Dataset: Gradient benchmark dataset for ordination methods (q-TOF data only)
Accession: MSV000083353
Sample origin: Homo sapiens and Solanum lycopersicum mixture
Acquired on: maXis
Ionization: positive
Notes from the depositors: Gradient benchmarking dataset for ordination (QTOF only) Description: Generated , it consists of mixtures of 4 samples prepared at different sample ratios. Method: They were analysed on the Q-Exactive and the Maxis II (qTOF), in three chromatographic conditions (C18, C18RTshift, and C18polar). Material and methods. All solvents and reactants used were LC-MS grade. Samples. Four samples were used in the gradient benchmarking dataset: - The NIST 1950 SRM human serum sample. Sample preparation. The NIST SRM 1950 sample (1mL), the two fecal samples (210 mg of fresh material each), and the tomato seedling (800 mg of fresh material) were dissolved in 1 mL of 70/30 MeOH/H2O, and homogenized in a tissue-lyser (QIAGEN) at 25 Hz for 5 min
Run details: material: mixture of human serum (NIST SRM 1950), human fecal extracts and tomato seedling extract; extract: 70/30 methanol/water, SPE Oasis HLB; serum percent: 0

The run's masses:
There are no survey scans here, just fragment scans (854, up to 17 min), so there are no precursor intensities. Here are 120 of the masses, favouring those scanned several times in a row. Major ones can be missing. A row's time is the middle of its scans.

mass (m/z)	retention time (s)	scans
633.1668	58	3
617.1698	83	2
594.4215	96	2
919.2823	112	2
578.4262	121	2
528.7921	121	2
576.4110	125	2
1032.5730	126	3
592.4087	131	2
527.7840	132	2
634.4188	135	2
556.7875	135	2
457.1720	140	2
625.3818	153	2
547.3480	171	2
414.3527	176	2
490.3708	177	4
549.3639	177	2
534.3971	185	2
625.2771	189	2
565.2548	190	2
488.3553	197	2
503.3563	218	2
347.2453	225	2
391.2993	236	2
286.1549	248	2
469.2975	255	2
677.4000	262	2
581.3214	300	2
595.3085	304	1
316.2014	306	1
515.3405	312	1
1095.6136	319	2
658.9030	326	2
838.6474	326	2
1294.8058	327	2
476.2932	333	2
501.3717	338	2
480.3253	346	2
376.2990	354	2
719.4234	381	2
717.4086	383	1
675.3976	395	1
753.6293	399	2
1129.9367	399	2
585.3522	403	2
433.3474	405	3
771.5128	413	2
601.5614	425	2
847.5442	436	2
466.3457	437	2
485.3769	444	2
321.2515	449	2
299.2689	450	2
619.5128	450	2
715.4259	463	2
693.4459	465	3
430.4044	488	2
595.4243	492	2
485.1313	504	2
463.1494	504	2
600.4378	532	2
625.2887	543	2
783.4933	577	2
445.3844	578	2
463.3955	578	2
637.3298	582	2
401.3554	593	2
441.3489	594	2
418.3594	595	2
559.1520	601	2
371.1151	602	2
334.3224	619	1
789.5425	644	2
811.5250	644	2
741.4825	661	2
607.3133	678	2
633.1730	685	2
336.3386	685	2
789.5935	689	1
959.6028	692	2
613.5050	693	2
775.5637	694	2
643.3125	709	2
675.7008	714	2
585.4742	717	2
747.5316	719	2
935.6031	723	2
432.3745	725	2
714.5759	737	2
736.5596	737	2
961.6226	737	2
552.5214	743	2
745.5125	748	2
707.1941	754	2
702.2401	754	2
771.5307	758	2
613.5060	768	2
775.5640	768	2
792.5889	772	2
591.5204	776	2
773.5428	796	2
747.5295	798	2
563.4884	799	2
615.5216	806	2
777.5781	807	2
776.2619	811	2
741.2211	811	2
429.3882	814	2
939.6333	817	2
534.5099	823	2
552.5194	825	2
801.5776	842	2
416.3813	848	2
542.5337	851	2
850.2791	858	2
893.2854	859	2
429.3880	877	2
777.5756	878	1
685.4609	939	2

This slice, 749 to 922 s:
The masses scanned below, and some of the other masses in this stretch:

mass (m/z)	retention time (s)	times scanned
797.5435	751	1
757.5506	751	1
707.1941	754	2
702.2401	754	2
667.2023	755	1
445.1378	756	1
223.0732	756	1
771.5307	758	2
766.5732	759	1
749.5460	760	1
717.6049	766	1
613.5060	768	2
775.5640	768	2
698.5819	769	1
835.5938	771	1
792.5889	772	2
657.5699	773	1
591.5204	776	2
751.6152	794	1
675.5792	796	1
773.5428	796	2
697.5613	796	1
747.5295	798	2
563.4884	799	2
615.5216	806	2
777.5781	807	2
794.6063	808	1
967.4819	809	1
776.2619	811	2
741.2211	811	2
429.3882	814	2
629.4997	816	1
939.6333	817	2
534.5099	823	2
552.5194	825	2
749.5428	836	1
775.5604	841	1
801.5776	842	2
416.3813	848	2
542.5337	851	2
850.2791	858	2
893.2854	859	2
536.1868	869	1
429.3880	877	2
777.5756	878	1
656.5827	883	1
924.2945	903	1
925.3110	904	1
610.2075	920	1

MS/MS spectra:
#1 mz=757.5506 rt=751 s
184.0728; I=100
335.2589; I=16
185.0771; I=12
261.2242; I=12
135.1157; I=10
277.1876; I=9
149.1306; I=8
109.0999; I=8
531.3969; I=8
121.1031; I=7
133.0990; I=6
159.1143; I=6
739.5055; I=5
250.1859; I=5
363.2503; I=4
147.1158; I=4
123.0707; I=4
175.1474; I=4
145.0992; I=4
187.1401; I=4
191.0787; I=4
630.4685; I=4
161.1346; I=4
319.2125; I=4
Best ion formula, uncertain: C41H78N2O8P+.
Peak formulas, by exact mass:
m/z 109.0999 C8H13+
m/z 135.1157 C10H15+
m/z 147.1158 C11H15+
m/z 149.1306 C11H17+
m/z 159.1143 C7H15N2O2+
m/z 175.1474 C13H19+
m/z 184.0728 C5H15NO4P+
m/z 261.2242 C18H29O+

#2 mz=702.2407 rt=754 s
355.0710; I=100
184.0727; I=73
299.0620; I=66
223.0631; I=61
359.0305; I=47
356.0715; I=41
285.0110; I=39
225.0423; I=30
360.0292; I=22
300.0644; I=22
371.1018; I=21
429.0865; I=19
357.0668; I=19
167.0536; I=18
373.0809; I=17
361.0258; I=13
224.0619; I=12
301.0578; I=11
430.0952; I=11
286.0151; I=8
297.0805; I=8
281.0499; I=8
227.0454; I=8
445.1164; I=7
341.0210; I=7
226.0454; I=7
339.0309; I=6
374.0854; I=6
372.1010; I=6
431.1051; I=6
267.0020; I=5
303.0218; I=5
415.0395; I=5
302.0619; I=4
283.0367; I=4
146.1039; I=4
Reads as siloxane background ion. (p = 0.95)

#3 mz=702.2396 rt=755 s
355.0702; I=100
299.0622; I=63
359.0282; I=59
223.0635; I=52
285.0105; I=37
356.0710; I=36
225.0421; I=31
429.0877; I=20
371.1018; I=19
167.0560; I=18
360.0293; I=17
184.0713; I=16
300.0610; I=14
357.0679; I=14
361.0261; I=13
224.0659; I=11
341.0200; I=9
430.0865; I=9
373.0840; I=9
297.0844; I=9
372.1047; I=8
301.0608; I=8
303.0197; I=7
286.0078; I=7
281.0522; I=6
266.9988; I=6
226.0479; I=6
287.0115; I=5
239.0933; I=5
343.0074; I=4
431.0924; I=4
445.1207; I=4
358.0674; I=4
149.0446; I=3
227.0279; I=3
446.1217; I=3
Reads as siloxane background ion. (p = 0.95)

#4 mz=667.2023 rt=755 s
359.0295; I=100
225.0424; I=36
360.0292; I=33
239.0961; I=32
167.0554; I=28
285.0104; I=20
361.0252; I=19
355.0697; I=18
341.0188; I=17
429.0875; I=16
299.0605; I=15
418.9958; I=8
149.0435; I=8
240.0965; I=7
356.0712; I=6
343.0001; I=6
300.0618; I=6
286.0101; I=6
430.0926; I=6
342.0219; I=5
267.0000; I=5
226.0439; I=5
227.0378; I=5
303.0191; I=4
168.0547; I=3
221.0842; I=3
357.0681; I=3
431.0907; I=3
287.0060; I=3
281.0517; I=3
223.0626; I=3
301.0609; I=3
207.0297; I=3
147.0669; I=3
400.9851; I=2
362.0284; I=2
Reads as siloxane background ion. (p = 0.95)

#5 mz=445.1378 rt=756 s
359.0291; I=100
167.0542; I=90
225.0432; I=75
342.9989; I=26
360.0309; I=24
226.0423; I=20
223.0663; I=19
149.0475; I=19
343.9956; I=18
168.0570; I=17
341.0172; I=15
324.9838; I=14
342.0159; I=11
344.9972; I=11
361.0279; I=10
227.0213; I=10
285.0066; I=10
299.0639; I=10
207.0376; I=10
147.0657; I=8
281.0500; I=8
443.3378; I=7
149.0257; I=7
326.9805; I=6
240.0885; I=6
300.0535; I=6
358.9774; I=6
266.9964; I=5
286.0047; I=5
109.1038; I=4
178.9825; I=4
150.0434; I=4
Reads as siloxane background ion. (p = 0.95)

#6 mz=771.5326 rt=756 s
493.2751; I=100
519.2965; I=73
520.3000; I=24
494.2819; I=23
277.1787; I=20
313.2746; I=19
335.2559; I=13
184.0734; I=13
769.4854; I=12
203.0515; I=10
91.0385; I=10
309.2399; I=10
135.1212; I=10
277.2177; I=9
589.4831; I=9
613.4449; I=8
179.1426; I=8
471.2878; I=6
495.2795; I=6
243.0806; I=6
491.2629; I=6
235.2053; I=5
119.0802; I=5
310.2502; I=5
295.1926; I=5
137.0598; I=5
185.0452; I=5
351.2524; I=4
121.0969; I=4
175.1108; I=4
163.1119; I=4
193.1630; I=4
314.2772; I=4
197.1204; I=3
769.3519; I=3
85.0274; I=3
Best ion formula, uncertain: C44H77NaO7P+. Another ion of the same compound would help confirm this. (p = 0.69).
Peak formulas, by exact mass:
m/z 91.0385 C3H7O3+
m/z 137.0598 C8H9O2+
m/z 277.2177 C18H29O2+
m/z 295.1926 C17H27O4+
m/z 313.2746 C19H37O3+
m/z 493.2751 C27H42O6P+

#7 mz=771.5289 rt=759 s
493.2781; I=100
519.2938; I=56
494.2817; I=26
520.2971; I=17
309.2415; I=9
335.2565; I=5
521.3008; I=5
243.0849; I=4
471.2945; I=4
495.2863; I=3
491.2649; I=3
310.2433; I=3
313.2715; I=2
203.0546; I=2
Best ion formula, uncertain: C44H77NaO7P+. Another ion of the same compound would help confirm this.

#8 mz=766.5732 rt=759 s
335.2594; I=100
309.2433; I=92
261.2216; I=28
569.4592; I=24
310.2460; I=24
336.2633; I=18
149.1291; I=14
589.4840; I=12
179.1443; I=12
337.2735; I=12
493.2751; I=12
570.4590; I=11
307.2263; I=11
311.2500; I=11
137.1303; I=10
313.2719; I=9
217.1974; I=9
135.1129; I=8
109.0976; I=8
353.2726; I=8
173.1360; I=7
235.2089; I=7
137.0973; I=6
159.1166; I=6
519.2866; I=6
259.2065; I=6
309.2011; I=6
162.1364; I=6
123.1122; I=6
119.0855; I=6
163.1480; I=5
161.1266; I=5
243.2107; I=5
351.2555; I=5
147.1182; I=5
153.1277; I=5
Best ion formula, uncertain: C44H81NO7P+. (p = 0.71).
Peak formulas, by exact mass:
m/z 119.0855 C9H11+
m/z 137.0973 C9H13O+
m/z 147.1182 C11H15+
m/z 153.1277 C10H17O+
m/z 159.1166 C12H15+
m/z 163.1480 C12H19+
m/z 179.1443 C12H19O+
m/z 217.1974 C16H25+
m/z 243.2107 C18H27+
m/z 259.2065 C18H27O+
m/z 261.2216 C18H29O+
m/z 307.2263 C19H31O3+
m/z 309.2433 C19H33O3+
m/z 313.2719 C19H37O3+
m/z 335.2594 C21H35O3+
m/z 337.2735 C21H37O3+
m/z 570.4590 C33H65NO4P+ (loss of C11H16O3)

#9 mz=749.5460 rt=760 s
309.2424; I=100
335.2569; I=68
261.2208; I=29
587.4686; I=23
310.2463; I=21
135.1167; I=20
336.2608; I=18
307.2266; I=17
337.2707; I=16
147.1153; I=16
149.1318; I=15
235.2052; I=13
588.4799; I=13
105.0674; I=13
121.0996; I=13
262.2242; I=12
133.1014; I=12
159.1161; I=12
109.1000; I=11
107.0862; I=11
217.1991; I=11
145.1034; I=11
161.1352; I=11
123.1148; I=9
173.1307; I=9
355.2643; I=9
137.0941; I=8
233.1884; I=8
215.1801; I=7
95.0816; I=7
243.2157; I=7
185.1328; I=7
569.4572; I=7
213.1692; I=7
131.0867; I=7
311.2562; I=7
Best ion formula, uncertain: C44H78O7P+. Another ion of the same compound would help confirm this. (p = 0.67).
Peak formulas, by exact mass:
m/z 107.0862 C8H11+
m/z 109.1000 C8H13+
m/z 121.0996 C9H13+
m/z 131.0867 C10H11+
m/z 133.1014 C10H13+
m/z 135.1167 C10H15+
m/z 137.0941 C9H13O+
m/z 147.1153 C11H15+
m/z 149.1318 C11H17+
m/z 159.1161 C12H15+
m/z 173.1307 C13H17+
m/z 185.1328 C14H17+
m/z 215.1801 C16H23+
m/z 233.1884 C16H25O+
m/z 235.2052 C16H27O+
m/z 261.2208 C18H29O+
m/z 307.2266 C19H31O3+
m/z 309.2424 C19H33O3+
m/z 311.2562 C19H35O3+
m/z 335.2569 C21H35O3+
m/z 337.2707 C21H37O3+

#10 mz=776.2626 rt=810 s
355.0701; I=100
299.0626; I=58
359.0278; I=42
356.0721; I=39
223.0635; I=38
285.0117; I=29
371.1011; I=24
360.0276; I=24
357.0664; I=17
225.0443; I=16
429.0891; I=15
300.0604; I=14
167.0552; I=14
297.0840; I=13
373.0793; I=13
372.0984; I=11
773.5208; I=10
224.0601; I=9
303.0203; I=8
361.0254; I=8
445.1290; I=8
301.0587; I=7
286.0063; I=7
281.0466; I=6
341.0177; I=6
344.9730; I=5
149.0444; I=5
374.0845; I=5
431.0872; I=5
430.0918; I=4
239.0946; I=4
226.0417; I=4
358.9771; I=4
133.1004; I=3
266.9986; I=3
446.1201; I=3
Reads as siloxane background ion. (p = 0.95)

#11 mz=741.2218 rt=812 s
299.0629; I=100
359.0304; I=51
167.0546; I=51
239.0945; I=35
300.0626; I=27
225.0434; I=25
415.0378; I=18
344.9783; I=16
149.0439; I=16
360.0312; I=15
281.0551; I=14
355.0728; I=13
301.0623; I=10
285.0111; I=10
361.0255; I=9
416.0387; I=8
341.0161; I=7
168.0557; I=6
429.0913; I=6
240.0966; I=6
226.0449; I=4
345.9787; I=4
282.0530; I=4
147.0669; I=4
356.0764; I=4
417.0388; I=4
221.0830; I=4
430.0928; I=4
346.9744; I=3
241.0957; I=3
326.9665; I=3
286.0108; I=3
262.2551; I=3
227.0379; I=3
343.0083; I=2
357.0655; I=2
Reads as siloxane background ion. (p = 0.95)

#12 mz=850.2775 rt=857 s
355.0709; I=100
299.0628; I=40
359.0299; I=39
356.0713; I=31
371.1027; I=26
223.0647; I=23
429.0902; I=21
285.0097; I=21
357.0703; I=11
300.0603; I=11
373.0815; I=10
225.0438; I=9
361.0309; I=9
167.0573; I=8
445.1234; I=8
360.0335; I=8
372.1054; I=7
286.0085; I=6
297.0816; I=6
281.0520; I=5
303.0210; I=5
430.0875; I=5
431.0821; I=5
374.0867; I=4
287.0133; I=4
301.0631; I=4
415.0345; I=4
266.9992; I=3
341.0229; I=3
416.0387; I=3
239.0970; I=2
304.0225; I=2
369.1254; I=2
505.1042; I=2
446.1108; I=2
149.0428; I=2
Reads as siloxane background ion. (p = 0.95)

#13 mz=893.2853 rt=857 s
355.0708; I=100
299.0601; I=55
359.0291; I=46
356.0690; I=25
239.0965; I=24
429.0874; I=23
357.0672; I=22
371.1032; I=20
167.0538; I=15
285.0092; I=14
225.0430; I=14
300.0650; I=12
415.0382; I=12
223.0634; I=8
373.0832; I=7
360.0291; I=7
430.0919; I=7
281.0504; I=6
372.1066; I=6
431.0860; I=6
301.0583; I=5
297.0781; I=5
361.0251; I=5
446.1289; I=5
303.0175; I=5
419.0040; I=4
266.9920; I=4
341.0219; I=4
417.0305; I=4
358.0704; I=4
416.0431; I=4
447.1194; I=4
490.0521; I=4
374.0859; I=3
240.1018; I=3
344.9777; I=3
Reads as siloxane background ion. (p = 0.95)

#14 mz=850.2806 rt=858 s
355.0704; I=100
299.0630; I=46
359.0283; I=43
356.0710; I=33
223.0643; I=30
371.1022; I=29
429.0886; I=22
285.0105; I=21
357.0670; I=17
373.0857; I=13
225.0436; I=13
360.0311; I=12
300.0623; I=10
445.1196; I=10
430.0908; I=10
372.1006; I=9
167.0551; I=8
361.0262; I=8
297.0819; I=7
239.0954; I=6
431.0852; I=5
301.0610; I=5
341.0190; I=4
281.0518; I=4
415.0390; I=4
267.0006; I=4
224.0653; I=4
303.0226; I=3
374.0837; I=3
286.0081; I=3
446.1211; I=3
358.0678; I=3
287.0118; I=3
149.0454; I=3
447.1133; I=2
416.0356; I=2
Reads as siloxane background ion. (p = 0.95)

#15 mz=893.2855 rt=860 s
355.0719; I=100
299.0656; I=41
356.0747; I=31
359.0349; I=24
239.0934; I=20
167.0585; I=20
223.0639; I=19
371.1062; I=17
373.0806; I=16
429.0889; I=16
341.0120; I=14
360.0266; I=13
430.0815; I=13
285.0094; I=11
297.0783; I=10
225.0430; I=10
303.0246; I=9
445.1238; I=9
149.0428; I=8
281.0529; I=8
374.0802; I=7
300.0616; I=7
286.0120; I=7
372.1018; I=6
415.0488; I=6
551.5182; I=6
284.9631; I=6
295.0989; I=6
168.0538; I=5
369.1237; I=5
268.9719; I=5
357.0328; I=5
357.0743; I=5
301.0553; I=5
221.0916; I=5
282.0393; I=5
Reads as siloxane background ion. (p = 0.95)

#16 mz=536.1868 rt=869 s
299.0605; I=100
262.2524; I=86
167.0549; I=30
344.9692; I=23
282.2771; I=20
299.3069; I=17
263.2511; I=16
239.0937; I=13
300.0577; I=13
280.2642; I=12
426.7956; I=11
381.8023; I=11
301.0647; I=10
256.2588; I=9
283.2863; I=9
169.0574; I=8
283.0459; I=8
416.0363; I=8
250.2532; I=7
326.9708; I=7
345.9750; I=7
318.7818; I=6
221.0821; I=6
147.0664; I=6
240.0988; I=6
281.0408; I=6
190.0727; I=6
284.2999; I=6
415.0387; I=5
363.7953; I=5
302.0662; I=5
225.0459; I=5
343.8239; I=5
Reads as siloxane background ion. (p = 0.95)

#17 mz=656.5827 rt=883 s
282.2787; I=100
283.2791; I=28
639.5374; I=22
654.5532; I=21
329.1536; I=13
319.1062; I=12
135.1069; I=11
Best ion formula, uncertain: C39H78NO6+.

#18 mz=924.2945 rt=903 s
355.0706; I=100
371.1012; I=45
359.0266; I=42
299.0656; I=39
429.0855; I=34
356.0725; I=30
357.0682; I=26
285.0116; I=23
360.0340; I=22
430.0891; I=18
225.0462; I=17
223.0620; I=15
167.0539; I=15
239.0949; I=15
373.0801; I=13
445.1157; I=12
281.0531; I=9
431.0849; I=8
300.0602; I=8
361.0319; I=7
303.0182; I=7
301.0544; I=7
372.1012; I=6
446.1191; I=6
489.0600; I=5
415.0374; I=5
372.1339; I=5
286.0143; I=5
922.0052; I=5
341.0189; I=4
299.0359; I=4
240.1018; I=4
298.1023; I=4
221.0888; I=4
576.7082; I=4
Reads as siloxane background ion. (p = 0.95)

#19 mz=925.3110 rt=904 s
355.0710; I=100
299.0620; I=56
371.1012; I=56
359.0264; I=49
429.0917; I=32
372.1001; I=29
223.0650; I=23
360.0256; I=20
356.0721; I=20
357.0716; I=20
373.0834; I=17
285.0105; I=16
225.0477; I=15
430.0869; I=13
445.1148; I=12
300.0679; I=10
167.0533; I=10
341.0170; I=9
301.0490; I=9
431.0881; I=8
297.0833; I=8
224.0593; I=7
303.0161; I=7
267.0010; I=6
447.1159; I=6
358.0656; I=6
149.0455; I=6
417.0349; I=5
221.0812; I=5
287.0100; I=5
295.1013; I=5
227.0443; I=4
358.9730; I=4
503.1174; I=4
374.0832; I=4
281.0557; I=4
Reads as siloxane background ion. (p = 0.95)

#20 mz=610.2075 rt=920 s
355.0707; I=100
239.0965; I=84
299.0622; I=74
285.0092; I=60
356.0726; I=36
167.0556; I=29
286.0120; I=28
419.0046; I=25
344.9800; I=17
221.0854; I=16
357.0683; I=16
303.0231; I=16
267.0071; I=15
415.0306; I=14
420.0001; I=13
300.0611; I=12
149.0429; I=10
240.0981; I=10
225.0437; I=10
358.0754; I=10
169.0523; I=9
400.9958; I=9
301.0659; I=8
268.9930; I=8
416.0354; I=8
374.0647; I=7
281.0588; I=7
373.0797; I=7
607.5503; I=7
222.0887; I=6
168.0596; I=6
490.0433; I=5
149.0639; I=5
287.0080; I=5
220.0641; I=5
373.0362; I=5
Reads as siloxane background ion. (p = 0.95)

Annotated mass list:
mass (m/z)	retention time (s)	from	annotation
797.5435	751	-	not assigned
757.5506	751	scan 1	tentatively C41H78N2O8P+
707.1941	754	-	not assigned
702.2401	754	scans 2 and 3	probably a siloxane background ion
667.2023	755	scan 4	probably a siloxane background ion
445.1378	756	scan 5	probably a siloxane background ion
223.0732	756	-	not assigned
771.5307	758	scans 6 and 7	tentatively C44H77NaO7P+
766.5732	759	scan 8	tentatively C44H81NO7P+
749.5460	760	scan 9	tentatively C44H78O7P+
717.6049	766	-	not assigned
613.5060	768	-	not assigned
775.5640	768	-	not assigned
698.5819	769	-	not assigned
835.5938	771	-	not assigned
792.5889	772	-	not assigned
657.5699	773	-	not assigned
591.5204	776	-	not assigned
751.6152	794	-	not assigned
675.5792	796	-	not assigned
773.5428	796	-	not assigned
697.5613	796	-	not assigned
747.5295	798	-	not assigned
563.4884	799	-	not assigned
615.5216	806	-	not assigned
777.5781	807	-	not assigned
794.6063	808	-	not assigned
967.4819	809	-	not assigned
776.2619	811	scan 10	probably a siloxane background ion
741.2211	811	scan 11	probably a siloxane background ion
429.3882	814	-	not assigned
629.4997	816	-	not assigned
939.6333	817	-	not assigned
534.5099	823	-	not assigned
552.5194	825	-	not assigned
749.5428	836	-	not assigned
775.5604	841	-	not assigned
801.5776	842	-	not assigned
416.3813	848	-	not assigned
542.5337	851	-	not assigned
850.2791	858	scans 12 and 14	probably a siloxane background ion
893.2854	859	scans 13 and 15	probably a siloxane background ion
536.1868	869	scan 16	probably a siloxane background ion
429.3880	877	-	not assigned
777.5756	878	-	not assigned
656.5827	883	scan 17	tentatively C39H78NO6+
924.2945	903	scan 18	probably a siloxane background ion
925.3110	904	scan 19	probably a siloxane background ion
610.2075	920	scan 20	probably a siloxane background ion